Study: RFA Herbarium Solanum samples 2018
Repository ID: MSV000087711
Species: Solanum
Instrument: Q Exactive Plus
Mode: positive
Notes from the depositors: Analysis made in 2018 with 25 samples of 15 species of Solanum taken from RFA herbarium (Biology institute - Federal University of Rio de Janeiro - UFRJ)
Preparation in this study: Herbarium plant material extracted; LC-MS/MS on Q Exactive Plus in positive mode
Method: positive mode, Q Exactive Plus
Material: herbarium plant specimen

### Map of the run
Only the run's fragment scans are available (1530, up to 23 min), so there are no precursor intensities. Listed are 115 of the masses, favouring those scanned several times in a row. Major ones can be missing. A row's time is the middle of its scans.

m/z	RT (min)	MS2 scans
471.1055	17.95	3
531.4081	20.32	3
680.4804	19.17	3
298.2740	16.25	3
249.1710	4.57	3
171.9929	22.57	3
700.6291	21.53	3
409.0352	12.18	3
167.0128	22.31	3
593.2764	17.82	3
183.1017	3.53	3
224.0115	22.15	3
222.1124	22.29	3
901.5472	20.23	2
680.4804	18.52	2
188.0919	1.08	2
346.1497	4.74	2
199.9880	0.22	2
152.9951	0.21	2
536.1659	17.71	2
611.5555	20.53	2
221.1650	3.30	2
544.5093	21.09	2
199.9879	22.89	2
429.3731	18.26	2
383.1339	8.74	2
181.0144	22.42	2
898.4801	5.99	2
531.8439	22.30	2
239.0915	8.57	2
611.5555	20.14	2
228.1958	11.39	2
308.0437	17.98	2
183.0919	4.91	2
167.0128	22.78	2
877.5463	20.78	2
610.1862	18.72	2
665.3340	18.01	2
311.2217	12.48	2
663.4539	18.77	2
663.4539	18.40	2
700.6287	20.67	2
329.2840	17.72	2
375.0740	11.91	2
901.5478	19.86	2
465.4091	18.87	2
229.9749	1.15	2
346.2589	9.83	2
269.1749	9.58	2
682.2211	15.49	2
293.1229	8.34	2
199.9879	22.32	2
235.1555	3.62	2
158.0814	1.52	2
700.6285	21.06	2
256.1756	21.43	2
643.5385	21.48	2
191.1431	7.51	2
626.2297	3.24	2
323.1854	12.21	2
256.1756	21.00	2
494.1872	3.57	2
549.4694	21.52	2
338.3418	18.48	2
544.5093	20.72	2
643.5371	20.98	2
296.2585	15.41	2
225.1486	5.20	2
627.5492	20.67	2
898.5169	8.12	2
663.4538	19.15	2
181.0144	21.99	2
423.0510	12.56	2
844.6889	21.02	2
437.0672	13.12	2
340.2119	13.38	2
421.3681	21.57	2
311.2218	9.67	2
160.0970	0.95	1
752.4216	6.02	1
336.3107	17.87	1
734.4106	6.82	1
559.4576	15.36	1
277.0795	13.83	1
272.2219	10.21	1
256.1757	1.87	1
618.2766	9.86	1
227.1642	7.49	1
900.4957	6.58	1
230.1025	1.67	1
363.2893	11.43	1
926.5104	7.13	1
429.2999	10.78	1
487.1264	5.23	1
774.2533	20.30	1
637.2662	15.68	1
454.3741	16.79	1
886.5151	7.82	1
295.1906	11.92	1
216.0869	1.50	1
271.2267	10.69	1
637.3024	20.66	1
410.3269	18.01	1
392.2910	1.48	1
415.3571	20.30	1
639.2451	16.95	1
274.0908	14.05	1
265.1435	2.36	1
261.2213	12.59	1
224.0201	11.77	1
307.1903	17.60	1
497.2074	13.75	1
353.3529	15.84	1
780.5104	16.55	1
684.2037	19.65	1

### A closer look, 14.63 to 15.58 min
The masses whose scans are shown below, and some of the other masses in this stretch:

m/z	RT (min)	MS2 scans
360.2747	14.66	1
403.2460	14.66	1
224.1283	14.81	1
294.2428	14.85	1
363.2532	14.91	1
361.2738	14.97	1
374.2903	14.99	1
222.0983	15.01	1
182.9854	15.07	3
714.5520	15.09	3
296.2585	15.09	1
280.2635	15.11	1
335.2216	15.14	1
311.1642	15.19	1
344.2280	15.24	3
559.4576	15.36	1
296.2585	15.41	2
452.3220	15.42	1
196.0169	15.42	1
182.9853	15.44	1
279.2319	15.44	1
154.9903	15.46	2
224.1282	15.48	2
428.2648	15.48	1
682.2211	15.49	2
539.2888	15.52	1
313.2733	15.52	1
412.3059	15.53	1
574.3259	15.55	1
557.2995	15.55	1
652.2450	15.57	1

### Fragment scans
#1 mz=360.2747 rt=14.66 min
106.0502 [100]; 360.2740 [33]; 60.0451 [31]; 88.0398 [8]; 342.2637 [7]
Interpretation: C19H38NO5+; most likely C19H37NO5 as [M+H]+. No structure assigned. Likely class: Carboxylic acids and derivatives.
Possible structures for C19H37NO5 [M+H]+ (probability): 10% O=C(CCCCCCCCCCCCCCCO)NC(CO)C(=O)O (in silico); 4% 3-hydroxyhexadecanoyl serine, CCCCCCCCCCCCCC(O)CC(=O)NC(CO)C(=O)O (in silico); 86% something else
Peak formulas, by exact mass: 60.0451 C2H6NO+; 88.0398 C3H6NO2+; 106.0502 C3H8NO3+; 342.2637 C19H36NO4+; 360.2740 C19H38NO5+ (precursor)

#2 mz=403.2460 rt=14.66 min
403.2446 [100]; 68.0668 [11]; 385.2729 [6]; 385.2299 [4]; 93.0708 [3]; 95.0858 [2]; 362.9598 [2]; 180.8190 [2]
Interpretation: Best ion formula, uncertain: C22H36NaO5+.

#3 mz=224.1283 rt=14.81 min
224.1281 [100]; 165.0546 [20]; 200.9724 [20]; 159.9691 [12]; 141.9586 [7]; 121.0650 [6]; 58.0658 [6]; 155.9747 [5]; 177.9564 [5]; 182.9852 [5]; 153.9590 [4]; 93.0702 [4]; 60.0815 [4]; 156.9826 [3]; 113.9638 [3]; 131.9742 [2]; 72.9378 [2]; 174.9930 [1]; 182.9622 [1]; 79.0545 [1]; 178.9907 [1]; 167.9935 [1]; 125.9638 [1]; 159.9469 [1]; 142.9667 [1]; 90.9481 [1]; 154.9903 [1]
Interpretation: Best ion formula, uncertain: C12H18NO3+.

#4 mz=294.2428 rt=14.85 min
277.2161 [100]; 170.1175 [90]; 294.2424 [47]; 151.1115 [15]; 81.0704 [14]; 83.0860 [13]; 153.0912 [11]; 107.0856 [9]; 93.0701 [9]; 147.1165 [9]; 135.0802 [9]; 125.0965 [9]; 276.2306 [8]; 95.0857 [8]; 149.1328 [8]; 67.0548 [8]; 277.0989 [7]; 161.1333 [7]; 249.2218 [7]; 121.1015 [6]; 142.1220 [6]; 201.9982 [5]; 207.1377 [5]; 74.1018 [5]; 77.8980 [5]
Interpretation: A weak lead: FA 18:3;O amide, C18H31NO2, [M+H]+.
Peak formulas, by exact mass: 67.0548 C5H7+; 81.0704 C6H9+; 83.0860 C6H11+; 93.0701 C7H9+; 95.0857 C7H11+; 107.0856 C8H11+; 121.1015 C9H13+; 125.0965 C8H13O+; 135.0802 C9H11O+; 142.1220 C8H16NO+; 147.1165 C11H15+; 149.1328 C11H17+; 151.1115 C10H15O+; 153.0912 C9H13O2+; 161.1333 C12H17+; 170.1175 C9H16NO2+; 207.1377 C13H19O2+; 249.2218 C17H29O+; 277.2161 C18H29O2+; 294.2424 C18H32NO2+ (precursor)

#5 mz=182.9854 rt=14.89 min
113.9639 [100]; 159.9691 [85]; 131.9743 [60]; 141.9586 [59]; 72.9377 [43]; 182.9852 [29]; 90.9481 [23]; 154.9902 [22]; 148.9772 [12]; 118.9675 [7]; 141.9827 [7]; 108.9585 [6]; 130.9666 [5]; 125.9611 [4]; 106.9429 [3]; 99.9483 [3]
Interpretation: Reads as inorganic or metal-containing ion.

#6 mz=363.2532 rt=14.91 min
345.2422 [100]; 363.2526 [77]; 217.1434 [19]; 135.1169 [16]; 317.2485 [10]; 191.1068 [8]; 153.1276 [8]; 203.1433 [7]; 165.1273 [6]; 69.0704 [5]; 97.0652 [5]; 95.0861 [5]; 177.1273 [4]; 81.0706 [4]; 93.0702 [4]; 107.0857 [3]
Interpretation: Composition C22H35O4+; not identified further. Likely class: Organooxygen compounds.
Peak formulas, by exact mass: 69.0704 C5H9+; 81.0706 C6H9+; 95.0861 C7H11+; 97.0652 C6H9O+; 135.1169 C10H15+; 153.1276 C10H17O+; 165.1273 C11H17O+; 177.1273 C12H17O+; 191.1068 C12H15O2+; 203.1433 C14H19O+; 217.1434 C11H21O4+; 317.2485 C21H33O2+; 345.2422 C22H33O3+; 363.2526 C22H35O4+ (precursor)

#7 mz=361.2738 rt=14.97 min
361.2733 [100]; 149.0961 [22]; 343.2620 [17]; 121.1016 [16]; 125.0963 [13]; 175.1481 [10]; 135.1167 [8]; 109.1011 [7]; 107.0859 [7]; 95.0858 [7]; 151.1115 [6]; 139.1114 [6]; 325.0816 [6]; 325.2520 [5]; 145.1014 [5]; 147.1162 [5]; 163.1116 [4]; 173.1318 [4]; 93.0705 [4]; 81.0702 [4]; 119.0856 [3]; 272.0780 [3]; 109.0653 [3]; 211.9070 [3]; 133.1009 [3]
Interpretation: Composition C23H37O3+; not identified further.
Peak formulas, by exact mass: 81.0702 C6H9+; 93.0705 C7H9+; 95.0858 C7H11+; 107.0859 C8H11+; 109.0653 C7H9O+; 109.1011 C8H13+; 119.0856 C9H11+; 121.1016 C9H13+; 125.0963 C8H13O+; 133.1009 C10H13+; 135.1167 C10H15+; 139.1114 C9H15O+; 145.1014 C11H13+; 147.1162 C11H15+; 149.0961 C10H13O+; 151.1115 C10H15O+; 163.1116 C11H15O+; 173.1318 C13H17+; 175.1481 C13H19+; 325.2520 C23H33O+; 361.2733 C23H37O3+ (precursor)

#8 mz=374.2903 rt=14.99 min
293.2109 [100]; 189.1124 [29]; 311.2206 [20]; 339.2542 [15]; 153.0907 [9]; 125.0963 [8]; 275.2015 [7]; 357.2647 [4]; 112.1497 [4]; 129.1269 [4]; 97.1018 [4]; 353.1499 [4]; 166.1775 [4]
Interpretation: Composition C20H40NO5+; not identified further.
Peak formulas, by exact mass: 97.1018 C7H13+; 125.0963 C8H13O+; 129.1269 C8H17O+; 153.0907 C9H13O2+; 189.1124 C9H17O4+; 275.2015 C18H27O2+; 293.2109 C18H29O3+; 339.2542 C20H35O4+; 357.2647 C20H37O5+

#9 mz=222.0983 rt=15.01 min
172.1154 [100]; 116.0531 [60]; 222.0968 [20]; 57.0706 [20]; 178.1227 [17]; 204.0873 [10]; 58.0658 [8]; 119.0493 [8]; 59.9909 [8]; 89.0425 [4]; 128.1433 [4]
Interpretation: Tentatively hydroxy N,N-dibutylcarbamodithioate, CCCCN(CCCC)C(=S)SO (C9H19NOS2, [M+H]+). Likely class: Organonitrogen compounds.
Possible structures for C9H19NOS2 [M+H]+ (probability): 58% hydroxy N,N-dibutylcarbamodithioate, CCCCN(CCCC)C(=S)SO; 42% something else
Peak formulas, by exact mass: 57.0706 C4H9+; 58.0658 C3H8N+; 59.9909 CH2NS+; 89.0425 C4H9S+; 116.0531 C5H10NS+; 172.1154 C9H18NS+; 204.0873 C9H18NS2+; 222.0968 C9H20NOS2+ (precursor)

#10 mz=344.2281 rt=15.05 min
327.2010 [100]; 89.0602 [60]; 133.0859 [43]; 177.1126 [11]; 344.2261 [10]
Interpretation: heptaethylene glycol, OCCOCCOCCOCCOCCOCCOCCO; C14H30O8, [M+NH4]+. No standard was run. Likely class: Organooxygen compounds.
Possible structures for C14H30O8 [M+NH4]+ (probability): 94% heptaethylene glycol, OCCOCCOCCOCCOCCOCCOCCO; 6% something else
Peak formulas, by exact mass: 89.0602 C4H9O2+ from *CCOCCO; 133.0859 C6H13O3+ from *CCOCCOCCO; 177.1126 C8H17O4+ from *CCOCCOCCOCCO; 327.2010 C14H31O8+; 344.2261 C14H34NO8+ (precursor)

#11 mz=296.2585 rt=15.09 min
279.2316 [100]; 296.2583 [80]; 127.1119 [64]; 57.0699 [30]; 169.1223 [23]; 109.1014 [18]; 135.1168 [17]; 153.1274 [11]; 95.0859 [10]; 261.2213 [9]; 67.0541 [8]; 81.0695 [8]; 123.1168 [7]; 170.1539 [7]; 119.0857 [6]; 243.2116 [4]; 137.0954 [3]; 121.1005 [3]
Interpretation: Composition C18H34NO2+; not identified further.
Peak formulas, by exact mass: 57.0699 C4H9+; 67.0541 C5H7+; 81.0695 C6H9+; 95.0859 C7H11+; 109.1014 C8H13+; 119.0857 C9H11+; 123.1168 C9H15+; 127.1119 C8H15O+; 135.1168 C10H15+; 153.1274 C10H17O+; 169.1223 C10H17O2+; 170.1539 C10H20NO+; 261.2213 C18H29O+; 279.2316 C18H31O2+; 296.2583 C18H34NO2+ (precursor)

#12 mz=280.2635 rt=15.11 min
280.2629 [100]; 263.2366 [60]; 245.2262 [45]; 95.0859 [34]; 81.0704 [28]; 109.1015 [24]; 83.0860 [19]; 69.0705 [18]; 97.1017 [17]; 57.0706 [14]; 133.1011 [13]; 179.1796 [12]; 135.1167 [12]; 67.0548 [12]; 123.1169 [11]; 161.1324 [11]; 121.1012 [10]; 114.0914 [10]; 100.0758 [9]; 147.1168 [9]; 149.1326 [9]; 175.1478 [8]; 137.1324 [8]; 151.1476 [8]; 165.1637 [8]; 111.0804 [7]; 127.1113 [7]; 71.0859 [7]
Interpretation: Composition C18H34NO+; not identified further.
Peak formulas, by exact mass: 57.0706 C4H9+; 67.0548 C5H7+; 69.0705 C5H9+; 71.0859 C5H11+; 81.0704 C6H9+; 83.0860 C6H11+; 95.0859 C7H11+; 97.1017 C7H13+; 100.0758 C5H10NO+; 109.1015 C8H13+; 111.0804 C7H11O+; 114.0914 C6H12NO+; 121.1012 C9H13+; 123.1169 C9H15+; 127.1113 C8H15O+; 133.1011 C10H13+; 135.1167 C10H15+; 137.1324 C10H17+; 147.1168 C11H15+; 149.1326 C11H17+; 151.1476 C11H19+; 165.1637 C12H21+; 179.1796 C13H23+; 245.2262 C18H29+; 263.2366 C18H31O+; 280.2629 C18H34NO+ (precursor)

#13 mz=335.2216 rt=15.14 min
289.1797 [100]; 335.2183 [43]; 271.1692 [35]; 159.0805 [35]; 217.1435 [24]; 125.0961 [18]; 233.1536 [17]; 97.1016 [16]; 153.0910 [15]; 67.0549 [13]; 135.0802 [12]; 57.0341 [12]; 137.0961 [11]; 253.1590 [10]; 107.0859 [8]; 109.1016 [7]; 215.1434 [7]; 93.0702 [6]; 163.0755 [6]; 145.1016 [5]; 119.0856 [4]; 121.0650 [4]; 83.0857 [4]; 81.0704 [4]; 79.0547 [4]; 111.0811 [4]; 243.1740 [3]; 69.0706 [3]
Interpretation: Composition C20H31O4+; not identified further.
Peak formulas, by exact mass: 57.0341 C3H5O+; 67.0549 C5H7+; 81.0704 C6H9+; 83.0857 C6H11+; 93.0702 C7H9+; 97.1016 C7H13+; 107.0859 C8H11+; 109.1016 C8H13+; 119.0856 C9H11+; 121.0650 C8H9O+; 125.0961 C8H13O+; 135.0802 C9H11O+; 137.0961 C9H13O+; 145.1016 C11H13+; 153.0910 C9H13O2+; 159.0805 C11H11O+; 163.0755 C10H11O2+; 215.1434 C15H19O+; 217.1435 C11H21O4+; 233.1536 C15H21O2+; 253.1590 C18H21O+; 271.1692 C18H23O2+; 289.1797 C18H25O3+; 335.2183 C20H31O4+ (precursor)

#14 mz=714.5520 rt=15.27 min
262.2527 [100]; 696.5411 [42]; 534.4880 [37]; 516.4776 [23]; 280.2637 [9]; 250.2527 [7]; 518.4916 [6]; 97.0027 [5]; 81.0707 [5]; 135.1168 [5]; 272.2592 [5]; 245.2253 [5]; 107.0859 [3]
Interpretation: C40H76NO9+; most likely C40H75NO9 as [M+H]+. No structure assigned. Likely class: Sphingolipids.
Peak formulas, by exact mass: 81.0707 C6H9+; 135.1168 C10H15+; 250.2527 C17H32N+; 262.2527 C18H32N+; 272.2592 C16H34NO2+; 280.2637 C18H34NO+; 516.4776 C34H62NO2+; 534.4880 C34H64NO3+; 696.5411 C40H74NO8+

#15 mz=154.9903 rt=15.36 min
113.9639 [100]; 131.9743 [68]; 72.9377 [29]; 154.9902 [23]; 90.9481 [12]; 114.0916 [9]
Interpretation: Reads as inorganic or metal-containing ion.

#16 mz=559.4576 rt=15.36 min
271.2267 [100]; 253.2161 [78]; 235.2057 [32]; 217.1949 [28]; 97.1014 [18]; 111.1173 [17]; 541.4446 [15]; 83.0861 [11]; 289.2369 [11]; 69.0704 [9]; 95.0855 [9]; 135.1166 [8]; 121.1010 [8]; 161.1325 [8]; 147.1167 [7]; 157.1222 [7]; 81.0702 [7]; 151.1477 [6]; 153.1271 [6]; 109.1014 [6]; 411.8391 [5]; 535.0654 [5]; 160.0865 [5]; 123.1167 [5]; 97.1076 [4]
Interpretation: C32H63O7+; most likely C32H62O7 as [M+H]+. No structure assigned. A better scan would help confirm this.
Possible structures for C32H62O7 [M+H]+ (probability): 14% O=C(O)CCCCCCCCC(O)CCCCCCOC(=O)CCCCCCCCC(O)CCCCCCO; 5% O=C(O)CCCCCCCCC(CCCCCCO)OC(=O)CCCCCCCCC(O)CCCCCCO; 81% something else
Peak formulas, by exact mass: 69.0704 C5H9+; 81.0702 C6H9+; 83.0861 C6H11+; 95.0855 C7H11+; 97.1014 C7H13+; 109.1014 C8H13+; 111.1173 C8H15+; 121.1010 C9H13+; 123.1167 C9H15+; 135.1166 C10H15+; 147.1167 C11H15+; 151.1477 C11H19+; 153.1271 C10H17O+; 157.1222 C9H17O2+; 161.1325 C12H17+; 217.1949 C16H25+; 235.2057 C16H27O+; 253.2161 C16H29O2+; 271.2267 C16H31O3+; 289.2369 C16H33O4+

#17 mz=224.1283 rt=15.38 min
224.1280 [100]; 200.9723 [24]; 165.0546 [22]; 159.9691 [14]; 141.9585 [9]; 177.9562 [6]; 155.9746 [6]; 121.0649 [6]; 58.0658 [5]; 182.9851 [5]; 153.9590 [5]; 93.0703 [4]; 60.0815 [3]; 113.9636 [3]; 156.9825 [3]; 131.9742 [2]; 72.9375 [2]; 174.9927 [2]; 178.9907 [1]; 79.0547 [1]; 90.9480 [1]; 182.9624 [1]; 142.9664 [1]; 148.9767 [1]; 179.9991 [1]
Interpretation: Best ion formula, uncertain: C12H18NO3+.

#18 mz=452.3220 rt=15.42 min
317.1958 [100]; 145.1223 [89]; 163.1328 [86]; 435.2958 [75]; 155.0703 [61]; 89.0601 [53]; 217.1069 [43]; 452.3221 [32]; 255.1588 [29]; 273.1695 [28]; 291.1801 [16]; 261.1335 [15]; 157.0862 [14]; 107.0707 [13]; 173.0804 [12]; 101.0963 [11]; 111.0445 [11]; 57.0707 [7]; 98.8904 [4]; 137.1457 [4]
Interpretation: Composition C22H46NO8+; not identified further.
Peak formulas, by exact mass: 57.0707 C4H9+; 89.0601 C4H9O2+; 101.0963 C6H13O+; 107.0707 C4H11O3+; 111.0445 C6H7O2+; 145.1223 C8H17O2+; 155.0703 C8H11O3+; 157.0862 C8H13O3+; 163.1328 C8H19O3+; 173.0804 C8H13O4+; 217.1069 C10H17O5+; 291.1801 C14H27O6+; 435.2958 C22H43O8+; 452.3221 C22H46NO8+ (precursor)

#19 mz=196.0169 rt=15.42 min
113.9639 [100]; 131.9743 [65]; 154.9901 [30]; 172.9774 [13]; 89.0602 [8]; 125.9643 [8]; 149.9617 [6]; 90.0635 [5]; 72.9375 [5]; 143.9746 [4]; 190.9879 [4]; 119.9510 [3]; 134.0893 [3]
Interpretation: Reads as inorganic or metal-containing ion.

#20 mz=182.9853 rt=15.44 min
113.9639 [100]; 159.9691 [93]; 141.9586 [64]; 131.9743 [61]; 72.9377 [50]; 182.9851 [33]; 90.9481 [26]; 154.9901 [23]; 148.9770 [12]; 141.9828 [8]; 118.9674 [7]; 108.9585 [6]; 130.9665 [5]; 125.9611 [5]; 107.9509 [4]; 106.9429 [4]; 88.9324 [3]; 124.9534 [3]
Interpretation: Reads as inorganic or metal-containing ion.

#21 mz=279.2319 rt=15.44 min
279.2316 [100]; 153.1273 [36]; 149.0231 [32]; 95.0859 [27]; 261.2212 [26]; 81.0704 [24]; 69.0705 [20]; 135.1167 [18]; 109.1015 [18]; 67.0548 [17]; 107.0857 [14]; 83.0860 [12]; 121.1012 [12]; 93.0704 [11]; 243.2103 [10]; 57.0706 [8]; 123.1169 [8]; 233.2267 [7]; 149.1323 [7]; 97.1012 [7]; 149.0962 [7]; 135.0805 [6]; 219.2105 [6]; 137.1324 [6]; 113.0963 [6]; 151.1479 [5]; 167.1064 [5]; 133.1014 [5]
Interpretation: Composition C18H31O2+; not identified further. Likely class: Fatty Acyls.
Peak formulas, by exact mass: 57.0706 C4H9+; 67.0548 C5H7+; 69.0705 C5H9+; 81.0704 C6H9+; 83.0860 C6H11+; 93.0704 C7H9+; 95.0859 C7H11+; 97.1012 C7H13+; 107.0857 C8H11+; 109.1015 C8H13+; 113.0963 C7H13O+; 121.1012 C9H13+; 123.1169 C9H15+; 133.1014 C10H13+; 135.0805 C9H11O+; 135.1167 C10H15+; 137.1324 C10H17+; 149.0962 C10H13O+; 149.1323 C11H17+; 151.1479 C11H19+; 153.1273 C10H17O+; 167.1064 C10H15O2+; 219.2105 C16H27+; 233.2267 C17H29+; 243.2103 C18H27+; 261.2212 C18H29O+; 279.2316 C18H31O2+ (precursor)

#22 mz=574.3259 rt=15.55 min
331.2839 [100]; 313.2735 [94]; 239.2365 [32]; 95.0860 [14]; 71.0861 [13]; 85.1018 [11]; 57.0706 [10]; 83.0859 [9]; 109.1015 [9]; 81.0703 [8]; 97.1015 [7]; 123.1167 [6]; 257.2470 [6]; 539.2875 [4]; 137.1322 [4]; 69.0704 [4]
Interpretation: A weak lead: SQMG 16:0, C25H48O11S, [M+NH4]+.
Peak formulas, by exact mass: 57.0706 C4H9+; 71.0861 C5H11+; 81.0703 C6H9+; 83.0859 C6H11+; 85.1018 C6H13+; 95.0860 C7H11+; 97.1015 C7H13+; 109.1015 C8H13+; 123.1167 C9H15+; 239.2365 C16H31O+; 257.2470 C16H33O2+; 313.2735 C19H37O3+; 331.2839 C19H39O4+; 539.2875 C25H47O10S+

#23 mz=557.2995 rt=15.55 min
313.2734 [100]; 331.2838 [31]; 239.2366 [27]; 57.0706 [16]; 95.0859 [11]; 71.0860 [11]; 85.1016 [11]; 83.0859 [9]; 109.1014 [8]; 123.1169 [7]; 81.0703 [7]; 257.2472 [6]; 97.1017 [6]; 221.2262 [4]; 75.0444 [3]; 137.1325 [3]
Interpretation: Elutes with scan 22, and together they fit one molecule, C25H48O11S, as [M+NH4]+ there and [M+H]+ here. Likely the lipid SQMG 16:0 (C25H48O11S, [M+H]+).
Peak formulas, by exact mass: 57.0706 C4H9+; 71.0860 C5H11+; 81.0703 C6H9+; 83.0859 C6H11+; 85.1016 C6H13+; 95.0859 C7H11+; 97.1017 C7H13+; 109.1014 C8H13+; 123.1169 C9H15+; 239.2366 C16H31O+; 257.2472 C16H33O2+; 313.2734 C19H37O3+; 331.2838 C19H39O4+

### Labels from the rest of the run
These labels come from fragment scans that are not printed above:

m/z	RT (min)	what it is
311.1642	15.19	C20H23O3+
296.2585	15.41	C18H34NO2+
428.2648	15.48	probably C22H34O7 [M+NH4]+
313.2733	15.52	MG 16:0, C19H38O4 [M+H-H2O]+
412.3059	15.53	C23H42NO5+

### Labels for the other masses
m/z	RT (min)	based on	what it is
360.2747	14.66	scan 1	probably C19H37NO5 [M+H]+
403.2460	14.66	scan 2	tentatively C22H36NaO5+
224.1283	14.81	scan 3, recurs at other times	tentatively C12H18NO3+ (perhaps background, or a peak's tail)
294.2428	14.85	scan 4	tentatively FA 18:3;O amide, C18H31NO2 [M+H]+
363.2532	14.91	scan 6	C22H35O4+
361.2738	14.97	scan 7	C23H37O3+
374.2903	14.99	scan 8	C20H40NO5+
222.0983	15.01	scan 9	tentatively hydroxy N,N-dibutylcarbamodithioate, C9H19NOS2 [M+H]+, usually a lab contaminant
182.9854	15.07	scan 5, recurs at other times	probably an inorganic or metal-containing ion (perhaps background, or a peak's tail)
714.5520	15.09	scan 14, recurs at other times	probably C40H75NO9 [M+H]+ (perhaps background, or a peak's tail)
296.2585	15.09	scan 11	C18H34NO2+
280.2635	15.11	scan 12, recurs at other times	C18H34NO+ (perhaps background, or a peak's tail)
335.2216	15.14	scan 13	C20H31O4+
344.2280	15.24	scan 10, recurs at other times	heptaethylene glycol, C14H30O8 [M+NH4]+, usually a lab contaminant (perhaps background, or a peak's tail)
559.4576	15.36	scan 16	probably C32H62O7 [M+H]+
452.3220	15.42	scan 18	C22H46NO8+
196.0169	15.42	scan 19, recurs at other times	probably an inorganic or metal-containing ion (perhaps background, or a peak's tail)
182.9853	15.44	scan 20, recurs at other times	probably an inorganic or metal-containing ion (perhaps background, or a peak's tail)
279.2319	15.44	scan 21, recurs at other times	C18H31O2+ (perhaps background, or a peak's tail)
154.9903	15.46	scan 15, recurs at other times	probably an inorganic or metal-containing ion (perhaps background, or a peak's tail)
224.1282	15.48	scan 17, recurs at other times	tentatively C12H18NO3+ (perhaps background, or a peak's tail)
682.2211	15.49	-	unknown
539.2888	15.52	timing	probably [M+H-H2O]+ of the molecule that gives 557.2995 (likely SQMG 16:0)
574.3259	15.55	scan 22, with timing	probably [M+NH4]+ of the molecule that gives 557.2995 (likely SQMG 16:0)
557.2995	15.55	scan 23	likely SQMG 16:0, C25H48O11S [M+H]+
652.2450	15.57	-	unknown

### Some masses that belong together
- At 15.55 min, 3 masses probably come from one molecule, likely SQMG 16:0 (C25H48O11S): 557.2995 [M+H]+, 574.3259 [M+NH4]+ and 539.2888 [M+H-H2O]+.